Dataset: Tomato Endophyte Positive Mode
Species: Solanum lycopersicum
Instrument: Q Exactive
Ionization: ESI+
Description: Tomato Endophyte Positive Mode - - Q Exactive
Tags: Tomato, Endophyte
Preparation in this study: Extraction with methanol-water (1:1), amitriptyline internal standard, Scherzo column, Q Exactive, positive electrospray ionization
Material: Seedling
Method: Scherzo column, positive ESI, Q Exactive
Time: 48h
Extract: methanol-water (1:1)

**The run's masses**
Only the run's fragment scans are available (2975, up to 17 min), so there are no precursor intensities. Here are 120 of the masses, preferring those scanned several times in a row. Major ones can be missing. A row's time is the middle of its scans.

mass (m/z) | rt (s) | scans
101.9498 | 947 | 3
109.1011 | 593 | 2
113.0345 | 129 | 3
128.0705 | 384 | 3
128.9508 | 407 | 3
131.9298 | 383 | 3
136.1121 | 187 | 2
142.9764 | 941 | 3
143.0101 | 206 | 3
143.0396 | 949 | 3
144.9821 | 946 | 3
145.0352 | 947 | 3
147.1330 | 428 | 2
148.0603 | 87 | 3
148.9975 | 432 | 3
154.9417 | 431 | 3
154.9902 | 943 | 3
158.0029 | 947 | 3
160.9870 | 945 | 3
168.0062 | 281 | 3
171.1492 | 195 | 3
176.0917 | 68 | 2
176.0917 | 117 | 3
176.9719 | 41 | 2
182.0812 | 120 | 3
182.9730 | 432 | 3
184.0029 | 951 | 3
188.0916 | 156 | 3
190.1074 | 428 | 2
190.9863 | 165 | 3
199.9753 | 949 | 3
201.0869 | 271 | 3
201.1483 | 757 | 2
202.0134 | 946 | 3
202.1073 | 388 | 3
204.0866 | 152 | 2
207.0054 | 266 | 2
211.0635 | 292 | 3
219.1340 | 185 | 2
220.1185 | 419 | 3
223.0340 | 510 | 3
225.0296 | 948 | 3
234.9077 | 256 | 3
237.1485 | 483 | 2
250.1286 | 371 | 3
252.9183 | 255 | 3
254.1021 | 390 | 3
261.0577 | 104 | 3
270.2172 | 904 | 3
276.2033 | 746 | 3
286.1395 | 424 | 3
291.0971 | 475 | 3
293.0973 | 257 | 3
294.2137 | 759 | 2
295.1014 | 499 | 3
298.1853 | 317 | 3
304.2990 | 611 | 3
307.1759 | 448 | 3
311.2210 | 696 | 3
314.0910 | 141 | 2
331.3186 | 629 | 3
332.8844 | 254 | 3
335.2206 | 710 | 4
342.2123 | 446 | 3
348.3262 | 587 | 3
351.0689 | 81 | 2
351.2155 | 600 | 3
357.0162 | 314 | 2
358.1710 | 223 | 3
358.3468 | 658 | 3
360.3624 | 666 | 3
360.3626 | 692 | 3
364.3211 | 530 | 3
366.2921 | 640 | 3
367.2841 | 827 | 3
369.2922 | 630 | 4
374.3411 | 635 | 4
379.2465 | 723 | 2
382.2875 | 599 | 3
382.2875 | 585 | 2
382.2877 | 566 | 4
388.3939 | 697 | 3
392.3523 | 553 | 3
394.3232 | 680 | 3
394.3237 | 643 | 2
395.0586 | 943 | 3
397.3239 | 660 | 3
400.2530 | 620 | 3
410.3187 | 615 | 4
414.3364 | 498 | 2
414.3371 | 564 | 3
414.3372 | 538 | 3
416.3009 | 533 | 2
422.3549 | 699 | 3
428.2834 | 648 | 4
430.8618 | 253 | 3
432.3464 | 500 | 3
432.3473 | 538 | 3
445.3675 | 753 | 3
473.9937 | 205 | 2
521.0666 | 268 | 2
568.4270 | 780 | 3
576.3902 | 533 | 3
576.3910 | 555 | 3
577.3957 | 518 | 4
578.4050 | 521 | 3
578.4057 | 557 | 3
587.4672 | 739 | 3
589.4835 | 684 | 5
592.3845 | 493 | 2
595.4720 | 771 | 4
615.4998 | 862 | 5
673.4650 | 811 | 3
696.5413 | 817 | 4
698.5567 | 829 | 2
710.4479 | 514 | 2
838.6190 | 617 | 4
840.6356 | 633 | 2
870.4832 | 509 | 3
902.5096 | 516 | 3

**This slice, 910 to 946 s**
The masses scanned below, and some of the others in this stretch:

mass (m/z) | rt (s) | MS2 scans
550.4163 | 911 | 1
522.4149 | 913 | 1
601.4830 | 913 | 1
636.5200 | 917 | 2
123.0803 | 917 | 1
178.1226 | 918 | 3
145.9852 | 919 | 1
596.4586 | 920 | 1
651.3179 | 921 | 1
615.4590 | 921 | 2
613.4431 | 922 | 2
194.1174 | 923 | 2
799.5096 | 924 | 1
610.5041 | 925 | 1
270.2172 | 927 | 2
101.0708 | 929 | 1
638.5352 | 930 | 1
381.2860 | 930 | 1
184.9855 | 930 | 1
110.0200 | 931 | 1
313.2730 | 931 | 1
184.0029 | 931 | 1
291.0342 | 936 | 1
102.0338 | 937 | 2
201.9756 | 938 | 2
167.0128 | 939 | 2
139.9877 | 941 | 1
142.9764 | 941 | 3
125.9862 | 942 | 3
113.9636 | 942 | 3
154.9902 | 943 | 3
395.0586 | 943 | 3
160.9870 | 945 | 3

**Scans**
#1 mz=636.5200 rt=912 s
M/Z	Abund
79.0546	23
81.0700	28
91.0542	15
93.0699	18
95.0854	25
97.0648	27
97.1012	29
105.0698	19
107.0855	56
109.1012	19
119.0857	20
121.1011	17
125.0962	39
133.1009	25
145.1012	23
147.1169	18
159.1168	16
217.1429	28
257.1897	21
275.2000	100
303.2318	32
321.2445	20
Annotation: Ion formula probably C38H70NO6+.
Peaks:
- m/z 79.0546 C6H7+
- m/z 81.0700 C6H9+
- m/z 91.0542 C7H7+
- m/z 93.0699 C7H9+
- m/z 95.0854 C7H11+
- m/z 97.0648 C6H9O+
- m/z 97.1012 C7H13+
- m/z 105.0698 C8H9+
- m/z 107.0855 C8H11+
- m/z 109.1012 C8H13+
- m/z 119.0857 C9H11+
- m/z 121.1011 C9H13+
- m/z 125.0962 C8H13O+
- m/z 133.1009 C10H13+
- m/z 145.1012 C11H13+
- m/z 147.1169 C11H15+
- m/z 159.1168 C12H15+
- m/z 217.1429 C11H21O4+
- m/z 257.1897 C18H25O+
- m/z 275.2000 C18H27O2+
- m/z 303.2318 C20H31O2+
- m/z 321.2445 C23H31N+•

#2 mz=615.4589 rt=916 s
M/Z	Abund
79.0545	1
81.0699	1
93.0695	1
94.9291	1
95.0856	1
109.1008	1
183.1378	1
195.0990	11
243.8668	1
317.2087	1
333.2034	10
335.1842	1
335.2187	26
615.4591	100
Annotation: Ion formula probably C36H64NaO6+.
Peaks:
- m/z 81.0699 C6H9+
- m/z 95.0856 C7H11+
- m/z 195.0990 C9H16NaO3+
- m/z 317.2087 C18H30NaO3+
- m/z 333.2034 C18H30NaO4+
- m/z 335.2187 C18H32NaO4+
- m/z 615.4591 precursor

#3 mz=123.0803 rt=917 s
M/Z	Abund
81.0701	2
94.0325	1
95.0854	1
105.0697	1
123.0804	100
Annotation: C8H11O+; most likely C8H10O as [M+H]+. No structure assigned.
Peaks:
- m/z 81.0701 C6H9+
- m/z 95.0854 C7H11+
- m/z 105.0697 C8H9+
- m/z 123.0804 precursor
Chance of each structure for C8H10O [M+H]+:
- 1-methylbicyclo[2.2.1]hept-5-en-2-one, CC12C=CC(CC1=O)C2 (7%)
- 1-[(1R,5S,6R)-6-bicyclo[3.1.0]hex-2-enyl]ethanone, CC(=O)C1C2C=CCC21 (5%)
- 4-methylbicyclo[2.2.1]hept-5-en-2-one, CC12C=CC(C1)C(=O)C2 (5%)
- 2-propan-2-ylcyclopenta-2,4-dien-1-one, CC(C)C1=CC=CC1=O (3%)
- other (80%)

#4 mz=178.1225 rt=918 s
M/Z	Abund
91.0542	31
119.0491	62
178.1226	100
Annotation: Composition C11H16NO+; not identified further.
Peaks:
- m/z 91.0542 C7H7+
- m/z 119.0491 C8H7O+
- m/z 178.1226 precursor
Chance of each structure for C11H16NO [M]+:
- trimethyl(phenacyl)azanium, C[N+](C)(C)CC(=O)c1ccccc1 (28%)
- (2-formylphenyl)methyl-trimethylazanium, C[N+](C)(C)Cc1ccccc1C=O (18%)
- [(E)-2-(4-hydroxyphenyl)ethenyl]-trimethylazanium, C[N+](C)(C)C=Cc1ccc(O)cc1 (13%)
- trimethyl-(4-methylbenzoyl)azanium, Cc1ccc(C(=O)[N+](C)(C)C)cc1 (5%)
- other (36%)

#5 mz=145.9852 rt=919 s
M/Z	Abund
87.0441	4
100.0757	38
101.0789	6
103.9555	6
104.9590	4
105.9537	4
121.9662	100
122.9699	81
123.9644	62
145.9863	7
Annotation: Reads as inorganic or metal-containing ion.

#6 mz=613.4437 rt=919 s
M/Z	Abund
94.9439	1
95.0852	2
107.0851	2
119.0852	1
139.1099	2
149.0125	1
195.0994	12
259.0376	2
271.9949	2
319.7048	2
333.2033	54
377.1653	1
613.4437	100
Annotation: Ion formula probably C36H62NaO6+.
Peaks:
- m/z 107.0851 C8H11+
- m/z 195.0994 C9H16NaO3+
- m/z 333.2033 C18H30NaO4+
- m/z 613.4437 precursor

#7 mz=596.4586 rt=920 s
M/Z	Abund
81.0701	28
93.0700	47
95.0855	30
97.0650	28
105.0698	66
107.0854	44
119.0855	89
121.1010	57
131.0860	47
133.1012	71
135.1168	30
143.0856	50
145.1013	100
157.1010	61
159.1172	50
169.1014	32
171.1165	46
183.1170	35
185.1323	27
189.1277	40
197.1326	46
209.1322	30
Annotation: Low-mass fragments fit 171.1165 C13H15+, 169.1014 C13H13+, 159.1172 C12H15+, 157.1010 C12H13+, 145.1013 C11H13+, 143.0856 C11H11+, 135.1168 C10H15+, 133.1012 C10H13+, 131.0860 C10H11+, 121.1010 C9H13+, 119.0855 C9H11+, 107.0854 C8H11+, 105.0698 C8H9+, 97.0650 C6H9O+, 95.0855 C7H11+, 93.0700 C7H9+, 81.0701 C6H9+. Ranked ion formulas (unconfirmed): C38H63NO2P+, score 0.14. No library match.

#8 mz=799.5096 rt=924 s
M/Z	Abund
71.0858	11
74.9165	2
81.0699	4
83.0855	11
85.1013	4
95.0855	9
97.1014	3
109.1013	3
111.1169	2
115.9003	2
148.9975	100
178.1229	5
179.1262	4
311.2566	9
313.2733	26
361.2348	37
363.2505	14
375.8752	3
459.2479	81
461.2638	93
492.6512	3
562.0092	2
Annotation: Low-mass fragments fit 95.0855 C7H11+, 83.0855 C6H11+, 71.0858 C5H11+. No formula scored well. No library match.

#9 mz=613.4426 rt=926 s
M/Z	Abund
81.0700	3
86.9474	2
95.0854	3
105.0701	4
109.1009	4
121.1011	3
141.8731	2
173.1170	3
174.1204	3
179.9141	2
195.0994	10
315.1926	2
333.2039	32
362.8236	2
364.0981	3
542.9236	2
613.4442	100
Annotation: Ion formula probably C36H62NaO6+.
Peaks:
- m/z 81.0700 C6H9+
- m/z 95.0854 C7H11+
- m/z 105.0701 C8H9+
- m/z 109.1009 C8H13+
- m/z 121.1011 C9H13+
- m/z 173.1170 C9H17O3+
- m/z 195.0994 C9H16NaO3+
- m/z 315.1926 C18H28NaO3+
- m/z 333.2039 C18H30NaO4+
- m/z 613.4442 precursor

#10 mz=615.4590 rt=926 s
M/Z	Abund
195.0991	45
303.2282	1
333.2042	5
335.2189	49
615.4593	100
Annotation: Ion formula probably C36H64NaO6+.
Peaks:
- m/z 195.0991 C9H16NaO3+
- m/z 333.2042 C18H30NaO4+
- m/z 335.2189 C18H32NaO4+
- m/z 615.4593 precursor

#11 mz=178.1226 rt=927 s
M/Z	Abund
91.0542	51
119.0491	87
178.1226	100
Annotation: Composition C11H16NO+; not identified further.
Peaks:
- m/z 91.0542 C7H7+
- m/z 119.0491 C8H7O+
- m/z 178.1226 precursor
Chance of each structure for C11H16NO [M]+:
- trimethyl(phenacyl)azanium, C[N+](C)(C)CC(=O)c1ccccc1 (28%)
- (2-formylphenyl)methyl-trimethylazanium, C[N+](C)(C)Cc1ccccc1C=O (18%)
- [(E)-2-(4-hydroxyphenyl)ethenyl]-trimethylazanium, C[N+](C)(C)C=Cc1ccc(O)cc1 (13%)
- trimethyl-(4-methylbenzoyl)azanium, Cc1ccc(C(=O)[N+](C)(C)C)cc1 (5%)
- other (36%)

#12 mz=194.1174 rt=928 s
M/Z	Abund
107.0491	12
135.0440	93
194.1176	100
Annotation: Composition C11H16NO2+; not identified further.
Peaks:
- m/z 107.0491 C7H7O+
- m/z 135.0440 C8H7O2+
- m/z 194.1176 precursor

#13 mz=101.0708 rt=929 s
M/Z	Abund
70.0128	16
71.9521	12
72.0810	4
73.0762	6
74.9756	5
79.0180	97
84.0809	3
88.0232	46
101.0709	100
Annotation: Low-mass fragments fit 73.0762 C3H9N2+. No formula scored well. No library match.

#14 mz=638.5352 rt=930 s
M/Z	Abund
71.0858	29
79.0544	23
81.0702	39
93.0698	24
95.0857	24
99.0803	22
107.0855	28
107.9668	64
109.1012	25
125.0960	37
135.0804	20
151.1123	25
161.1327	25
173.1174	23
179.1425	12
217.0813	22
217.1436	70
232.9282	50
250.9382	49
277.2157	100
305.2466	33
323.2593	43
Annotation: Ion formula probably C38H72NO6+.
Peaks:
- m/z 71.0858 C5H11+
- m/z 79.0544 C6H7+
- m/z 81.0702 C6H9+
- m/z 93.0698 C7H9+
- m/z 95.0857 C7H11+
- m/z 99.0803 C6H11O+
- m/z 107.0855 C8H11+
- m/z 109.1012 C8H13+
- m/z 125.0960 C8H13O+
- m/z 135.0804 C9H11O+
- m/z 151.1123 C10H15O+
- m/z 161.1327 C12H17+
- m/z 173.1174 C9H17O3+
- m/z 179.1425 C12H19O+
- m/z 217.1436 C11H21O4+
- m/z 277.2157 C18H29O2+
- m/z 305.2466 C20H33O2+
- m/z 323.2593 C20H35O3+

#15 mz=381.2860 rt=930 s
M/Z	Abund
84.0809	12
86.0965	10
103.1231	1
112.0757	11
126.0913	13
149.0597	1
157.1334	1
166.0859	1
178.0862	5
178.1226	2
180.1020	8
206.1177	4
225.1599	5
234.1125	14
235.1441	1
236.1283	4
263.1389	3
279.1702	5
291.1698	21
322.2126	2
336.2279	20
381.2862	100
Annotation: Losses from the precursor: C2H7N to 336.2279, C3H9N to 322.2126. Low-mass fragments fit 157.1334 C8H17N2O+, 126.0913 C7H12NO+, 112.0757 C6H10NO+, 103.1231 C5H15N2+, 86.0965 C5H12N+, 84.0809 C5H10N+. Commonly read as 86.0965 (leucine or isoleucine immonium), 84.0809 (lysine or pipecolate immonium), though other structures fit. Ranked ion formulas (unconfirmed): C20H37N4O3+, score 0.13. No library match.

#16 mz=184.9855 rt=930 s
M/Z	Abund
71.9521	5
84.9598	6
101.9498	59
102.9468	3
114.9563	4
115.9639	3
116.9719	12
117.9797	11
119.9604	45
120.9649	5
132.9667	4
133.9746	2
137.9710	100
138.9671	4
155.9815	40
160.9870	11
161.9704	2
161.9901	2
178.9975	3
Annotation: Reads as inorganic or metal-containing ion.

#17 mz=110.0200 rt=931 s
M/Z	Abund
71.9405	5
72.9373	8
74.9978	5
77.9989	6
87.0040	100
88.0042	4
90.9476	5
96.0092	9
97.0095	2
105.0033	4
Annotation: Reads as inorganic or metal-containing ion.

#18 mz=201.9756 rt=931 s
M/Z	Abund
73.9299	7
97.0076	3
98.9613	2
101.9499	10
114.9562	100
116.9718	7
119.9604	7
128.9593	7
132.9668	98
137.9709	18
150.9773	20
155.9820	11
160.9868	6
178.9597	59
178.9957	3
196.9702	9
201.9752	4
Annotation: Reads as inorganic or metal-containing ion.

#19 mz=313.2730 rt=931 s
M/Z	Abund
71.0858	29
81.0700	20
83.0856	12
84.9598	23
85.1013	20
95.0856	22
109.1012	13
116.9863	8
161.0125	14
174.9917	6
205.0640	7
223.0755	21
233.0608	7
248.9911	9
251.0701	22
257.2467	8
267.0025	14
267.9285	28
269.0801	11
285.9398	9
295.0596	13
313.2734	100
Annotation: Ion formula probably C19H37O3+.

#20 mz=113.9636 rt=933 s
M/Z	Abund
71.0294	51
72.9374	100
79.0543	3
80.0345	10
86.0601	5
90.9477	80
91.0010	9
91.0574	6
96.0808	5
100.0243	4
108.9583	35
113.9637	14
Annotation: Reads as iron adduct ion (FeC2H4NO+).

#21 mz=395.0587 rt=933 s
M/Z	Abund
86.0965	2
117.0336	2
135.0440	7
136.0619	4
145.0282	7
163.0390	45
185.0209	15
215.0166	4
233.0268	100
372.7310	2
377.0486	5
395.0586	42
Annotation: [M+Na]+ of C15H16O11; best candidate, uncertain: 2-O-caffeoylglucaric acid, O=C(C=Cc1ccc(O)c(O)c1)OC(C(=O)O)C(O)C(O)C(O)C(=O)O. Class: Organooxygen compounds.
Peaks:
- m/z 135.0440 C8H7O2+
- m/z 145.0282 C9H5O2+
- m/z 163.0390 C9H7O3+
- m/z 185.0209 C9H6NaO3+
- m/z 215.0166 C6H8NaO7+
- m/z 233.0268 C6H10NaO8+
- m/z 377.0486 C15H14NaO10+
- m/z 395.0586 precursor
Chance of each structure for C15H16O11 [M+Na]+:
- 2-O-caffeoylglucaric acid, O=C(C=Cc1ccc(O)c(O)c1)OC(C(=O)O)C(O)C(O)C(O)C(=O)O (60%)
- O=C(C=Cc1ccc(O)c(O)c1)OC(=O)C(O)C(O)C(O)C(O)C(=O)O (4%)
- other (36%)

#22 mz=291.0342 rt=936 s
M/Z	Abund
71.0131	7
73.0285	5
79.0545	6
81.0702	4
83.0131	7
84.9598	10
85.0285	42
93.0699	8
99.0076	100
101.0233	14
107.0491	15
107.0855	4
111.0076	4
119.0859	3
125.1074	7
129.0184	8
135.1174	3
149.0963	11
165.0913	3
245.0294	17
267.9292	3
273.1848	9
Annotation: Ion formula probably C10H11O10+.
Peaks:
- m/z 71.0131 C3H3O2+
- m/z 73.0285 C3H5O2+
- m/z 79.0545 C6H7+
- m/z 83.0131 C4H3O2+
- m/z 85.0285 C4H5O2+
- m/z 99.0076 C4H3O3+
- m/z 101.0233 C4H5O3+
- m/z 107.0491 C7H7O+
- m/z 129.0184 C5H5O4+
- m/z 245.0294 C9H9O8+

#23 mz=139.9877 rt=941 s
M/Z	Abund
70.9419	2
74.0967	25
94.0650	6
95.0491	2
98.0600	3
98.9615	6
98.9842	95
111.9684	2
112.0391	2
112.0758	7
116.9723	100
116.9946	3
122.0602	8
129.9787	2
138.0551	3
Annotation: Reads as inorganic or metal-containing ion.

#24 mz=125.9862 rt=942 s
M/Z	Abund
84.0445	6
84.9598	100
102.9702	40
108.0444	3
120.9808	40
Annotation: Reads as calcium adduct ion (CaC3H4NO2+).

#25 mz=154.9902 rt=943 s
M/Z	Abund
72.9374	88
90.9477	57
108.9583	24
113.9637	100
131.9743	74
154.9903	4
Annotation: Reads as inorganic or metal-containing ion.

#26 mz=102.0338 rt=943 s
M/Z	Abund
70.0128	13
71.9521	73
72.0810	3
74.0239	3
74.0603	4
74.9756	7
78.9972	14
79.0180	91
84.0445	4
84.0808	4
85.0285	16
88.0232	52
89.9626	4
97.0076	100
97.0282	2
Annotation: No formula scored well. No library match.

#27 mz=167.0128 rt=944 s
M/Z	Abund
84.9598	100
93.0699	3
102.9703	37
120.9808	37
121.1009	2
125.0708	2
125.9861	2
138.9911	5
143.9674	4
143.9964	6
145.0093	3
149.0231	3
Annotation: Reads as inorganic or metal-containing ion.

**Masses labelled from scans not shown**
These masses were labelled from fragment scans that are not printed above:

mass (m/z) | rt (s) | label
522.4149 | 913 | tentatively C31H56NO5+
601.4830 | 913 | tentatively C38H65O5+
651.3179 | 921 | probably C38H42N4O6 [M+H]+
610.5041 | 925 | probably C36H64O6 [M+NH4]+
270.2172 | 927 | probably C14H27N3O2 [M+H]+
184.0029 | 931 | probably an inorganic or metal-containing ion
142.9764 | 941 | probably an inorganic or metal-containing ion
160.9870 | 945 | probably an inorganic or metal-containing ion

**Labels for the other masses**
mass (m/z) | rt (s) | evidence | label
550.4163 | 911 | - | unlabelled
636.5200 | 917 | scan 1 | tentatively C38H70NO6+
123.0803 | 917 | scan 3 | probably C8H10O [M+H]+
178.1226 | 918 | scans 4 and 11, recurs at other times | C11H16NO+ (perhaps background, or a peak's tail)
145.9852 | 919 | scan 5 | probably an inorganic or metal-containing ion
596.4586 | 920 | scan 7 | unlabelled
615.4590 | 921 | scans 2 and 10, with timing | probably [M+Na]+ of the molecule that gives 610.5041 (C36H64O6)
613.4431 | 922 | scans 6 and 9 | tentatively C36H62NaO6+
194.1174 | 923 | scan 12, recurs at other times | C11H16NO2+ (perhaps background, or a peak's tail)
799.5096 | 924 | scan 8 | unlabelled
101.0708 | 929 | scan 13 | unlabelled
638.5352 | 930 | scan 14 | tentatively C38H72NO6+
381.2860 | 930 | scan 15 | unlabelled
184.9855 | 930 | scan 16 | probably an inorganic or metal-containing ion
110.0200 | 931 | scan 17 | probably an inorganic or metal-containing ion
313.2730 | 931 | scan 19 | tentatively C19H37O3+
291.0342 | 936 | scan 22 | tentatively C10H11O10+
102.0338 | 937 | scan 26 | unlabelled
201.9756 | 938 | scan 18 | probably an inorganic or metal-containing ion
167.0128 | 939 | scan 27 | probably an inorganic or metal-containing ion
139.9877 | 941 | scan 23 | probably an inorganic or metal-containing ion
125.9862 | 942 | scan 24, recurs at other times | probably a calcium adduct ion (perhaps background, or a peak's tail)
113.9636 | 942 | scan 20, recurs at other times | probably an iron adduct ion (perhaps background, or a peak's tail)
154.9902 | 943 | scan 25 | probably an inorganic or metal-containing ion
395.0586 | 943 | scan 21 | tentatively 2-O-caffeoylglucaric acid, C15H16O11 [M+Na]+

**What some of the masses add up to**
- At 925 s, 2 masses probably come from one molecule, C36H64O6: 610.5041 [M+NH4]+ and 615.4590 [M+Na]+.